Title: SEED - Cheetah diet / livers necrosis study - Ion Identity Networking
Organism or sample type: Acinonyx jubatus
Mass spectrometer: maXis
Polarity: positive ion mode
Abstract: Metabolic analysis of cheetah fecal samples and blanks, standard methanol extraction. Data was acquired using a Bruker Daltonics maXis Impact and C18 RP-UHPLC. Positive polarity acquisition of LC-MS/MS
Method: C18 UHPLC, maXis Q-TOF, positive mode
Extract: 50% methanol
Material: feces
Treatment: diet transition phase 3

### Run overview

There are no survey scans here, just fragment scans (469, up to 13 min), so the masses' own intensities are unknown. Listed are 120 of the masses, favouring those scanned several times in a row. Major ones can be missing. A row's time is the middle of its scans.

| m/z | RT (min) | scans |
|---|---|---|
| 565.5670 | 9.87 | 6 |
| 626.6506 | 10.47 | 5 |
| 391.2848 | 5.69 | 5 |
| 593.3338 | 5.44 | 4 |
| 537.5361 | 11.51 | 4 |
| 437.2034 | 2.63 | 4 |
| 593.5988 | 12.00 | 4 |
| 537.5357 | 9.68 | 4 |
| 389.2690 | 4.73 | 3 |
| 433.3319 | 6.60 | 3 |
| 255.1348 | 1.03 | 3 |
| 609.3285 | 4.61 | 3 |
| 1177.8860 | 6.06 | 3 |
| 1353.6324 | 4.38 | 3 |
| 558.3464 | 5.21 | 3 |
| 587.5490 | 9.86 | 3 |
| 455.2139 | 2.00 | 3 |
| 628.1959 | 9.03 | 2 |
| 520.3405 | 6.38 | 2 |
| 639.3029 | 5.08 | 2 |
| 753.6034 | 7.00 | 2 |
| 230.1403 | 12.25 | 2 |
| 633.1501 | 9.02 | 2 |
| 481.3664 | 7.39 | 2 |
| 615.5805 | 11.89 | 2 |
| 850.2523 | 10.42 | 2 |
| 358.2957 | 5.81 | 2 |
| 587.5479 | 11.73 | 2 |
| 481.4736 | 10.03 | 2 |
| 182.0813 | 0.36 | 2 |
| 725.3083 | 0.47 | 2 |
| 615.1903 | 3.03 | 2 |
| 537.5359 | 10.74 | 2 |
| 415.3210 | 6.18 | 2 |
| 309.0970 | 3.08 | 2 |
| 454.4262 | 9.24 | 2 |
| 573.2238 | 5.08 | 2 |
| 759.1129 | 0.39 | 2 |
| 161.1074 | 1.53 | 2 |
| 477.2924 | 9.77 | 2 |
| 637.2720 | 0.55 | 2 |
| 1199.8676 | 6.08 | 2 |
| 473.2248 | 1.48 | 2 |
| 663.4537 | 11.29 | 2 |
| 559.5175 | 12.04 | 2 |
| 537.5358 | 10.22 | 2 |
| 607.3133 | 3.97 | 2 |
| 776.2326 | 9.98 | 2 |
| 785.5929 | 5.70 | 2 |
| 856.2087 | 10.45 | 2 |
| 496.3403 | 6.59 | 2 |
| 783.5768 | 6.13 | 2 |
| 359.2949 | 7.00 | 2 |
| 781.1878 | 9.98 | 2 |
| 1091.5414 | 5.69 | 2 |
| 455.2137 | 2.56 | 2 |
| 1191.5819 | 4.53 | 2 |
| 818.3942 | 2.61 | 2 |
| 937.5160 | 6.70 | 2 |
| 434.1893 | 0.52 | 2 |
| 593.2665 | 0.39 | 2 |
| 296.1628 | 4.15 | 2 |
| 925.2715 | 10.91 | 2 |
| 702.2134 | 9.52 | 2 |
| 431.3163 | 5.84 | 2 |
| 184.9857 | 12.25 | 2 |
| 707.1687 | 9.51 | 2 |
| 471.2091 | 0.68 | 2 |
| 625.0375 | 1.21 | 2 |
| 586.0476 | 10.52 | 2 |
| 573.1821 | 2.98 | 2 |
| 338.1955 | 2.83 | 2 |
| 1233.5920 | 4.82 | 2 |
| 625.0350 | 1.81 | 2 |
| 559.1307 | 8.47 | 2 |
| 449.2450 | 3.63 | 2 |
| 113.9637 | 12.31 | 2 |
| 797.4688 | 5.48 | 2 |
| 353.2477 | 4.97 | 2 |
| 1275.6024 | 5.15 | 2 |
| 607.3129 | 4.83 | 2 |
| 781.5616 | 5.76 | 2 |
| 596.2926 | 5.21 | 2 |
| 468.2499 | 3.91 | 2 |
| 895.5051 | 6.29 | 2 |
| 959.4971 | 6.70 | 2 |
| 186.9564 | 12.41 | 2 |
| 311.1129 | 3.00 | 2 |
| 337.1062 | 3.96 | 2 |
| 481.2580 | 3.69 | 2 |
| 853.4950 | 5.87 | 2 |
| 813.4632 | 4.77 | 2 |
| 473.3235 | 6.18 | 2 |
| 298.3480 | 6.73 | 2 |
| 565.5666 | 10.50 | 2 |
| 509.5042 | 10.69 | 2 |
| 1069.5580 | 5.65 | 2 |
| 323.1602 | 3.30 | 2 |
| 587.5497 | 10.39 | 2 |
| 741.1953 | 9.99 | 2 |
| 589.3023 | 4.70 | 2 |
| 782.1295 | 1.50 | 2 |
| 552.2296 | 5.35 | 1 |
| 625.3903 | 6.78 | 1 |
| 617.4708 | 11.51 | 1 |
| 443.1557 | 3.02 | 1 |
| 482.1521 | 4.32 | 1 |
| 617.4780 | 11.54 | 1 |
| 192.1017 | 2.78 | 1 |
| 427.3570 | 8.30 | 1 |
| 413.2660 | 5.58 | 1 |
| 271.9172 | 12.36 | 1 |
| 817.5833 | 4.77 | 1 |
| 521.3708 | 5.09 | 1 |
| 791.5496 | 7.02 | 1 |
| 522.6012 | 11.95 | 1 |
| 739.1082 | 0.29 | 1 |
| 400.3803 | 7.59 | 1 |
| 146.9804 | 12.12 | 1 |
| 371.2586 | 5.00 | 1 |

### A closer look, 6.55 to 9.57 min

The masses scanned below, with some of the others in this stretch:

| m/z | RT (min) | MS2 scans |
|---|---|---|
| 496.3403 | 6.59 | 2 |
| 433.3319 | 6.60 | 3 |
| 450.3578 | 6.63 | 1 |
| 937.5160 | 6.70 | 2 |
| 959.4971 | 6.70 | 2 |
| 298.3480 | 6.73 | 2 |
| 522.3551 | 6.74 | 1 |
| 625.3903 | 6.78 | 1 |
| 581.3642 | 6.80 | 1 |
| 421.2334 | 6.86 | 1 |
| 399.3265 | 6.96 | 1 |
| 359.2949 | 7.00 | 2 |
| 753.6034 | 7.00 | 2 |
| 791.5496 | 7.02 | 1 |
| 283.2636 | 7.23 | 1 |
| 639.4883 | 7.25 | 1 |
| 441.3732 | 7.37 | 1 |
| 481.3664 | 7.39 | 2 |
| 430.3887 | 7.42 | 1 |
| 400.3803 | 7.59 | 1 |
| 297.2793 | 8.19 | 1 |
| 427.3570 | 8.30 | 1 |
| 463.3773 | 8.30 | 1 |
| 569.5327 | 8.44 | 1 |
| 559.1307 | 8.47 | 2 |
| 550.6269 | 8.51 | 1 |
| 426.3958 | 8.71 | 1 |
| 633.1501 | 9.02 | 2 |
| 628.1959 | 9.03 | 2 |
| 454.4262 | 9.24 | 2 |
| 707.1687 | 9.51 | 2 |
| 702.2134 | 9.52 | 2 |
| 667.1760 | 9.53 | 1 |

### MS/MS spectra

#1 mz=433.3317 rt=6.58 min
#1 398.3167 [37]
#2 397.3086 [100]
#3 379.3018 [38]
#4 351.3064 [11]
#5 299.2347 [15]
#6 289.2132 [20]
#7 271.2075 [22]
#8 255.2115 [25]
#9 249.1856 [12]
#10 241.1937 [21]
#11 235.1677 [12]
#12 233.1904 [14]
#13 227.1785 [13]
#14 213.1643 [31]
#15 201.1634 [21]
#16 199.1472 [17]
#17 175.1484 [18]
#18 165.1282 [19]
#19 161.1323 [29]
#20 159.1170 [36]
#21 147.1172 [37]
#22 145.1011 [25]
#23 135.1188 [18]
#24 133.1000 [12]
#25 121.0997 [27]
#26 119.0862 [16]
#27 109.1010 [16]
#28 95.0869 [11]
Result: The ion is C27H45O4+.

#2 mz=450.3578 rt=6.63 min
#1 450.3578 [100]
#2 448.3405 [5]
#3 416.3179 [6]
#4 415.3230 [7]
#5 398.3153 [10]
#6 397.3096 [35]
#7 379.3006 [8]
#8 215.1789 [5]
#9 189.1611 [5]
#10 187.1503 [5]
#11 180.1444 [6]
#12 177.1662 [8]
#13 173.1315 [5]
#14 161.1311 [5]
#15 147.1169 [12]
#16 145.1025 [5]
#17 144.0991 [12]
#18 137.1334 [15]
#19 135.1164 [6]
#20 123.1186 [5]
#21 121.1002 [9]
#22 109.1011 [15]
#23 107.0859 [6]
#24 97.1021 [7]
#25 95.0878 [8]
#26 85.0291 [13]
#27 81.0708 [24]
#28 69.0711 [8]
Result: The ion is C27H48NO4+. A better scan would help confirm this.
Annotated peaks: 81.0708 = C6H9+; 85.0291 = C4H5O2+; 97.1021 = C7H13+; 107.0859 = C8H11+; 109.1011 = C8H13+; 135.1164 = C10H15+; 137.1334 = C10H17+; 147.1169 = C11H15+; 215.1789 = C16H23+; 379.3006 = C27H39O+; 397.3096 = C27H41O2+ loss of 2 H2O + NH3; 416.3179 = C26H42NO3+; 450.3578 = C27H48NO4+ (precursor)

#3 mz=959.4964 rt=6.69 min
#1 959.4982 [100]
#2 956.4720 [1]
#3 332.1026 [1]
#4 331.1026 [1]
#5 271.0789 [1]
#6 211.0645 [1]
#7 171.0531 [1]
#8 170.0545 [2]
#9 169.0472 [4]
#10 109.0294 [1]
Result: Tentative composition C49H76NaO17+. A better scan would help confirm this.
Annotated peaks: 109.0294 = C6H5O2+; 169.0472 = C6H10NaO4+; 271.0789 = C10H16NaO7+; 331.1026 = C14H19O9+; 332.1026 = C19H17NaO4+•; 959.4982 = C49H76NaO17+ (precursor)

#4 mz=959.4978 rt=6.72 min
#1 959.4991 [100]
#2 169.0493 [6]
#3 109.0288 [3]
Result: Tentative composition C49H76NaO17+. A better scan would help confirm this.
Annotated peaks: 109.0288 = C6H5O2+; 169.0493 = C8H9O4+; 959.4991 = C49H76NaO17+ (precursor)

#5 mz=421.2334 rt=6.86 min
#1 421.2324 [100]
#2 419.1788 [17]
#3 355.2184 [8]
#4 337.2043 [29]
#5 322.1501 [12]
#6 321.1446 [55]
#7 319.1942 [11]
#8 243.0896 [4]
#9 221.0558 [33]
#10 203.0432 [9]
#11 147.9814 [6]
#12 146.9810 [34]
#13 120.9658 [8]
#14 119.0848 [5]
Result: Tentatively Tri(butoxyethyl)phosphate, CCCCOCCOP(=O)(OCCOCCCC)OCCOCCCC (C18H39O7P, [M+Na]+). A better scan would help confirm this.
Structure candidates for C18H39O7P [M+Na]+, most likely first: Tri(butoxyethyl)phosphate, CCCCOCCOP(=O)(OCCOCCCC)OCCOCCCC: 65%; not listed: 35%
Annotated peaks: 119.0848 = C9H11+; 146.9810 = C2H5NaO4P+; 221.0558 = C6H15NaO5P+; 321.1446 = C12H27NaO6P+ loss of C6H12O; 421.2324 = C18H39NaO7P+ (precursor)

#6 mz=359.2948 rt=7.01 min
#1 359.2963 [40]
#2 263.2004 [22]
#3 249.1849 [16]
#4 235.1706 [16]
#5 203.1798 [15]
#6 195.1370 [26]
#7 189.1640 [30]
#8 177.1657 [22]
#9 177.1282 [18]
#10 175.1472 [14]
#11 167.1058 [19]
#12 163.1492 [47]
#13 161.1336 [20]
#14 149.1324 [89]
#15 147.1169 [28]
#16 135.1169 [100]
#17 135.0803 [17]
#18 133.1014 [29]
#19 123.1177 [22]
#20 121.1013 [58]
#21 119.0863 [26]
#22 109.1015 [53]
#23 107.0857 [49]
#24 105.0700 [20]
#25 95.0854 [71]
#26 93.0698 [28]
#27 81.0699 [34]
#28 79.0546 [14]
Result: Tentatively Lithocholic acid, CC(CCC(=O)O)C1CCC2C3CCC4CC(O)CCC4(C)C3CCC12C (C24H40O3, [M+H-H2O]+). Likely class: Steroids and steroid derivatives.
Structure candidates for C24H40O3 [M+H-H2O]+, most likely first: Lithocholic acid, CC(CCC(=O)O)C1CCC2C3CCC4CC(O)CCC4(C)C3CCC12C: 60%; CC(CCC(=O)O)C1CCC2C3CCC4CCCC(O)C4(C)C3CCC12C: 4%; 7alpha-Hydroxy-5beta-cholan-24-oic Acid, CC(CCC(=O)O)C1CCC2C3C(O)CC4CCCCC4(C)C3CCC12C: 3%; not listed: 33%
Annotated peaks: 79.0546 = C6H7+; 81.0699 = C6H9+; 93.0698 = C7H9+; 95.0854 = C7H11+; 105.0700 = C8H9+; 107.0857 = C8H11+; 109.1015 = C8H13+; 119.0863 = C9H11+; 121.1013 = C9H13+; 123.1177 = C9H15+; 133.1014 = C10H13+; 135.0803 = C9H11O+; 135.1169 = C10H15+; 147.1169 = C11H15+; 149.1324 = C11H17+; 161.1336 = C12H17+ loss of C12H22O2; 163.1492 = C12H19+ loss of C12H20O2; 177.1282 = C12H17O+ loss of C12H22O; 189.1640 = C14H21+ loss of C10H18O2; 203.1798 = C15H23+ loss of C9H16O2; 249.1849 = C16H25O2+ loss of C8H14; 263.2004 = C17H27O2+ loss of C7H12; 359.2963 = C24H39O2+ (precursor)

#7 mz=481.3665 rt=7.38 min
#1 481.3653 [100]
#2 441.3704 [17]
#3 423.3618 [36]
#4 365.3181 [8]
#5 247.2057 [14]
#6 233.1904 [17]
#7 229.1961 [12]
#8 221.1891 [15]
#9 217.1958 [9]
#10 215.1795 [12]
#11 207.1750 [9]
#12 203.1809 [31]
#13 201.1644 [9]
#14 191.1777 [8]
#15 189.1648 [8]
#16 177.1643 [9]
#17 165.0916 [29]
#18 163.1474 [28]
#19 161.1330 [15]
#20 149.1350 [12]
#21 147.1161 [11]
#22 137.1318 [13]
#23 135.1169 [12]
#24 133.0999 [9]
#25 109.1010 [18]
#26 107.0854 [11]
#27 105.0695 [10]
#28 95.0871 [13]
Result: Ion C30H50NaO3+, likely [M+Na]+ of C30H50O3; structure open.
Annotated peaks: 105.0695 = C8H9+; 107.0854 = C8H11+; 109.1010 = C8H13+; 135.1169 = C10H15+; 137.1318 = C10H17+; 147.1161 = C11H15+; 161.1330 = C12H17+; 163.1474 = C12H19+; 165.0916 = C10H13O2+; 177.1643 = C13H21+; 189.1648 = C14H21+; 201.1644 = C15H21+; 207.1750 = C14H23O+; 215.1795 = C16H23+; 217.1958 = C16H25+; 229.1961 = C17H25+; 233.1904 = C16H25O+; 247.2057 = C17H27O+; 481.3653 = C30H50NaO3+ (precursor)

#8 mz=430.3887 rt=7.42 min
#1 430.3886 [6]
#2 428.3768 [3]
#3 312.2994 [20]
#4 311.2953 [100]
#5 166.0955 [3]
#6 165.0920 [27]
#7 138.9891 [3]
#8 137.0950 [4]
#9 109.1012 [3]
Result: The ion is C25H52NO4+. A better scan would help confirm this.
Annotated peaks: 165.0920 = C10H13O2+; 311.2953 = C20H39O2+ loss of C5H13NO2; 430.3886 = C25H52NO4+ (precursor)

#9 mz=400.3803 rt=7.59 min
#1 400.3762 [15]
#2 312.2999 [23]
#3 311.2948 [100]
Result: [M]+ of C24H50NO3; a weak lead is 2-hydroxyethyl-dimethyl-(2-octadecanoyloxyethyl)azanium, CCCCCCCCCCCCCCCCCC(=O)OCC[N+](C)(C)CCO or something close to it.
Annotated peaks: 311.2948 = C20H39O2+ loss of C4H11NO; 400.3762 = C24H50NO3+ (precursor)

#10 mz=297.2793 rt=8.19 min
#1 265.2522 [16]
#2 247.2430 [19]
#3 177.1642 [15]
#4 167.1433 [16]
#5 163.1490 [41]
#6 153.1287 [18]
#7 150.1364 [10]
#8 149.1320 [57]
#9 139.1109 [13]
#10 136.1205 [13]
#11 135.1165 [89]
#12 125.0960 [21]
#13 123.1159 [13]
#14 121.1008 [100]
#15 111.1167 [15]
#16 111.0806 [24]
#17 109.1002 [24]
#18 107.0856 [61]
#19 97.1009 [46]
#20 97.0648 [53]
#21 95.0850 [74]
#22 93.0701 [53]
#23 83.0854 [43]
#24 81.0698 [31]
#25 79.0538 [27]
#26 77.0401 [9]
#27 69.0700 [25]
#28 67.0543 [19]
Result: Ion C19H37O2+, likely [M+H]+ of C19H36O2; structure open.
Annotated peaks: 67.0543 = C5H7+; 69.0700 = C5H9+; 79.0538 = C6H7+; 81.0698 = C6H9+; 83.0854 = C6H11+; 93.0701 = C7H9+; 95.0850 = C7H11+; 97.0648 = C6H9O+; 97.1009 = C7H13+; 107.0856 = C8H11+; 111.0806 = C7H11O+ loss of C12H26O; 111.1167 = C8H15+ loss of C11H22O2; 121.1008 = C9H13+; 125.0960 = C8H13O+ loss of C11H24O; 135.1165 = C10H15+; 149.1320 = C11H17+; 163.1490 = C12H19+; 167.1433 = C11H19O+ loss of C8H18O; 247.2430 = C18H31+; 265.2522 = C18H33O+ loss of CH4O

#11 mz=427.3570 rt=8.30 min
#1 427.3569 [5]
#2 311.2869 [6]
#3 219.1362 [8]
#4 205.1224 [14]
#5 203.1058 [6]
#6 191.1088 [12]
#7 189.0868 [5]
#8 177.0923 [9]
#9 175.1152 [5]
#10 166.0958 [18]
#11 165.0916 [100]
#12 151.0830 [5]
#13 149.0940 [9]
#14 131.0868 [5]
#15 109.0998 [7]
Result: Ion C29H47O2+, likely [M+H]+ of C29H46O2; structure open. A better scan would help confirm this.
Annotated peaks: 165.0916 = C10H13O2+; 205.1224 = C13H17O2+; 427.3569 = C29H47O2+ (precursor)

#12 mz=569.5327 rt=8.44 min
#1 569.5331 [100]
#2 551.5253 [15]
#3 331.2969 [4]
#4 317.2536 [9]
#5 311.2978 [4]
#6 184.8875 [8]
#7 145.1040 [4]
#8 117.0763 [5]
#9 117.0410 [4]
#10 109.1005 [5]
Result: Likely inorganic or metal-containing ion. A better scan would help confirm this.

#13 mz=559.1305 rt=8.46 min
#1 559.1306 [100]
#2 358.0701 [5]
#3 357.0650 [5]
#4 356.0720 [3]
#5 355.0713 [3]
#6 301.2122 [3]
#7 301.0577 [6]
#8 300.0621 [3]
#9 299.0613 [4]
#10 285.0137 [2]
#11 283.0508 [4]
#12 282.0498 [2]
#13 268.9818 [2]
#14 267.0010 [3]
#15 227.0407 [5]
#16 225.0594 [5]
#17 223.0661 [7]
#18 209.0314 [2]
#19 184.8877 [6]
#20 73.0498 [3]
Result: Likely siloxane background ion. A better scan would help confirm this.

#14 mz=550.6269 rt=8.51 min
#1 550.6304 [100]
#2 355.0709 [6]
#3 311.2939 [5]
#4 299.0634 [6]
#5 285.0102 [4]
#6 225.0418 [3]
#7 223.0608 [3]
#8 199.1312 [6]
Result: Likely siloxane background ion.

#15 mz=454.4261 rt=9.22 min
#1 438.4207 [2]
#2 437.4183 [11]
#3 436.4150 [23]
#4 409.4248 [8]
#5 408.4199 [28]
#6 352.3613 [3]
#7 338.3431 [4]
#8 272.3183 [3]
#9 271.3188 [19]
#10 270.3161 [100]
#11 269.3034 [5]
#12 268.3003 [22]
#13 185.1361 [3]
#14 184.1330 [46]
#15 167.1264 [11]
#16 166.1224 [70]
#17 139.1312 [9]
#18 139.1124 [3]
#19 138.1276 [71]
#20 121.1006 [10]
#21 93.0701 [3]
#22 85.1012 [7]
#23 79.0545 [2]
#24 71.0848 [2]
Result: [M+H]+ of C28H55NO3; a weak lead is 10-(octadecylamino)-10-oxodecanoic acid, CCCCCCCCCCCCCCCCCCNC(=O)CCCCCCCCC(=O)O or something close to it.
Annotated peaks: 85.1012 = C6H13+; 121.1006 = C9H13+; 138.1276 = C9H16N+; 166.1224 = C10H16NO+; 184.1330 = C10H18NO2+; 268.3003 = C18H38N+ loss of C10H18O3; 270.3161 = C18H40N+ loss of C10H16O3; 408.4199 = C27H54NO+ loss of CH2O2; 436.4150 = C28H54NO2+ loss of H2O

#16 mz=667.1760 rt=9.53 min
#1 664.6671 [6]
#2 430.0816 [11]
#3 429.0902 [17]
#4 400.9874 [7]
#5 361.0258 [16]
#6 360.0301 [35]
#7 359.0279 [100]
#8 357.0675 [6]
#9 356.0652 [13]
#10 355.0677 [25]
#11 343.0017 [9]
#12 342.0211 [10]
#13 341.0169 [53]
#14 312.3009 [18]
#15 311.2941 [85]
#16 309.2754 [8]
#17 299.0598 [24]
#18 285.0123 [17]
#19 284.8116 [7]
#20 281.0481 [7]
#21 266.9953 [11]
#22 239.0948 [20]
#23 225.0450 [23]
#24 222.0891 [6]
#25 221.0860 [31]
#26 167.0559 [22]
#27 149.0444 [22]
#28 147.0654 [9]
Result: Likely siloxane background ion.

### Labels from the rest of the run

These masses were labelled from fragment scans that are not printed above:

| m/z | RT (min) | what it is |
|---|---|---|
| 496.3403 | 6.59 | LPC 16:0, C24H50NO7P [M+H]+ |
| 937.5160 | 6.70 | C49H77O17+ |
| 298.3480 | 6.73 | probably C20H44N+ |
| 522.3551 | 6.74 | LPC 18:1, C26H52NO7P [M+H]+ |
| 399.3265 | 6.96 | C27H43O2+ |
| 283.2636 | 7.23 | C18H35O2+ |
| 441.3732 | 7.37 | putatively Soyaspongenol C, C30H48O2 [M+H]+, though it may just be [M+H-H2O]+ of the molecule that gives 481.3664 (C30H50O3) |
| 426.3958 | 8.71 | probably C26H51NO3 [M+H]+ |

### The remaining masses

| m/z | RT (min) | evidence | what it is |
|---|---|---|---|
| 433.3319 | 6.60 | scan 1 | probably C27H45O4+ |
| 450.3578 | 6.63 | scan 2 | probably C27H48NO4+ |
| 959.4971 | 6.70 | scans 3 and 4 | tentatively C49H76NaO17+ |
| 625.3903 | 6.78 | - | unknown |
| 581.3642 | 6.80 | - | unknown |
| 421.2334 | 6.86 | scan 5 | tentatively Tri(butoxyethyl)phosphate, C18H39O7P [M+Na]+, usually a lab contaminant |
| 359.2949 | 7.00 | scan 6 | tentatively Lithocholic acid, C24H40O3 [M+H-H2O]+ |
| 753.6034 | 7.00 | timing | probably [2M+H]+ of the molecule that gives 359.2949 (tentatively Lithocholic acid) |
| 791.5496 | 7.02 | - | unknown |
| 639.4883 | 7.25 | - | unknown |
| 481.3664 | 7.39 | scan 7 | probably C30H50O3 [M+Na]+ |
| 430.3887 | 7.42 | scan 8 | probably C25H52NO4+ |
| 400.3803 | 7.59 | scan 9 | tentatively 2-hydroxyethyl-dimethyl-(2-octadecanoyloxyethyl)azanium or an isomer, C24H50NO3 [M]+, usually a lab contaminant |
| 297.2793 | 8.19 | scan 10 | probably C19H36O2 [M+H]+ |
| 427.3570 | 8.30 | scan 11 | probably C29H46O2 [M+H]+ |
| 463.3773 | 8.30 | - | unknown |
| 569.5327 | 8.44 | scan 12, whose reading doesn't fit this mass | unknown |
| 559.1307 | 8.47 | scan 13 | probably a siloxane background ion |
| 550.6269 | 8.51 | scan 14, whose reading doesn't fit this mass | unknown |
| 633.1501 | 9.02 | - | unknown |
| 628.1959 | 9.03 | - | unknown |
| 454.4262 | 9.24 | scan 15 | tentatively 10-(octadecylamino)-10-oxodecanoic acid or an isomer, C28H55NO3 [M+H]+, usually a lab contaminant |
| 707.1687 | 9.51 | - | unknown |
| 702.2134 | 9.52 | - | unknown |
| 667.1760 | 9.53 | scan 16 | probably a siloxane background ion |

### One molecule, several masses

- At 7.00 min, 2 masses probably come from one molecule, tentatively Lithocholic acid (C24H40O3): 359.2949 [M+H-H2O]+ and 753.6034 [2M+H]+.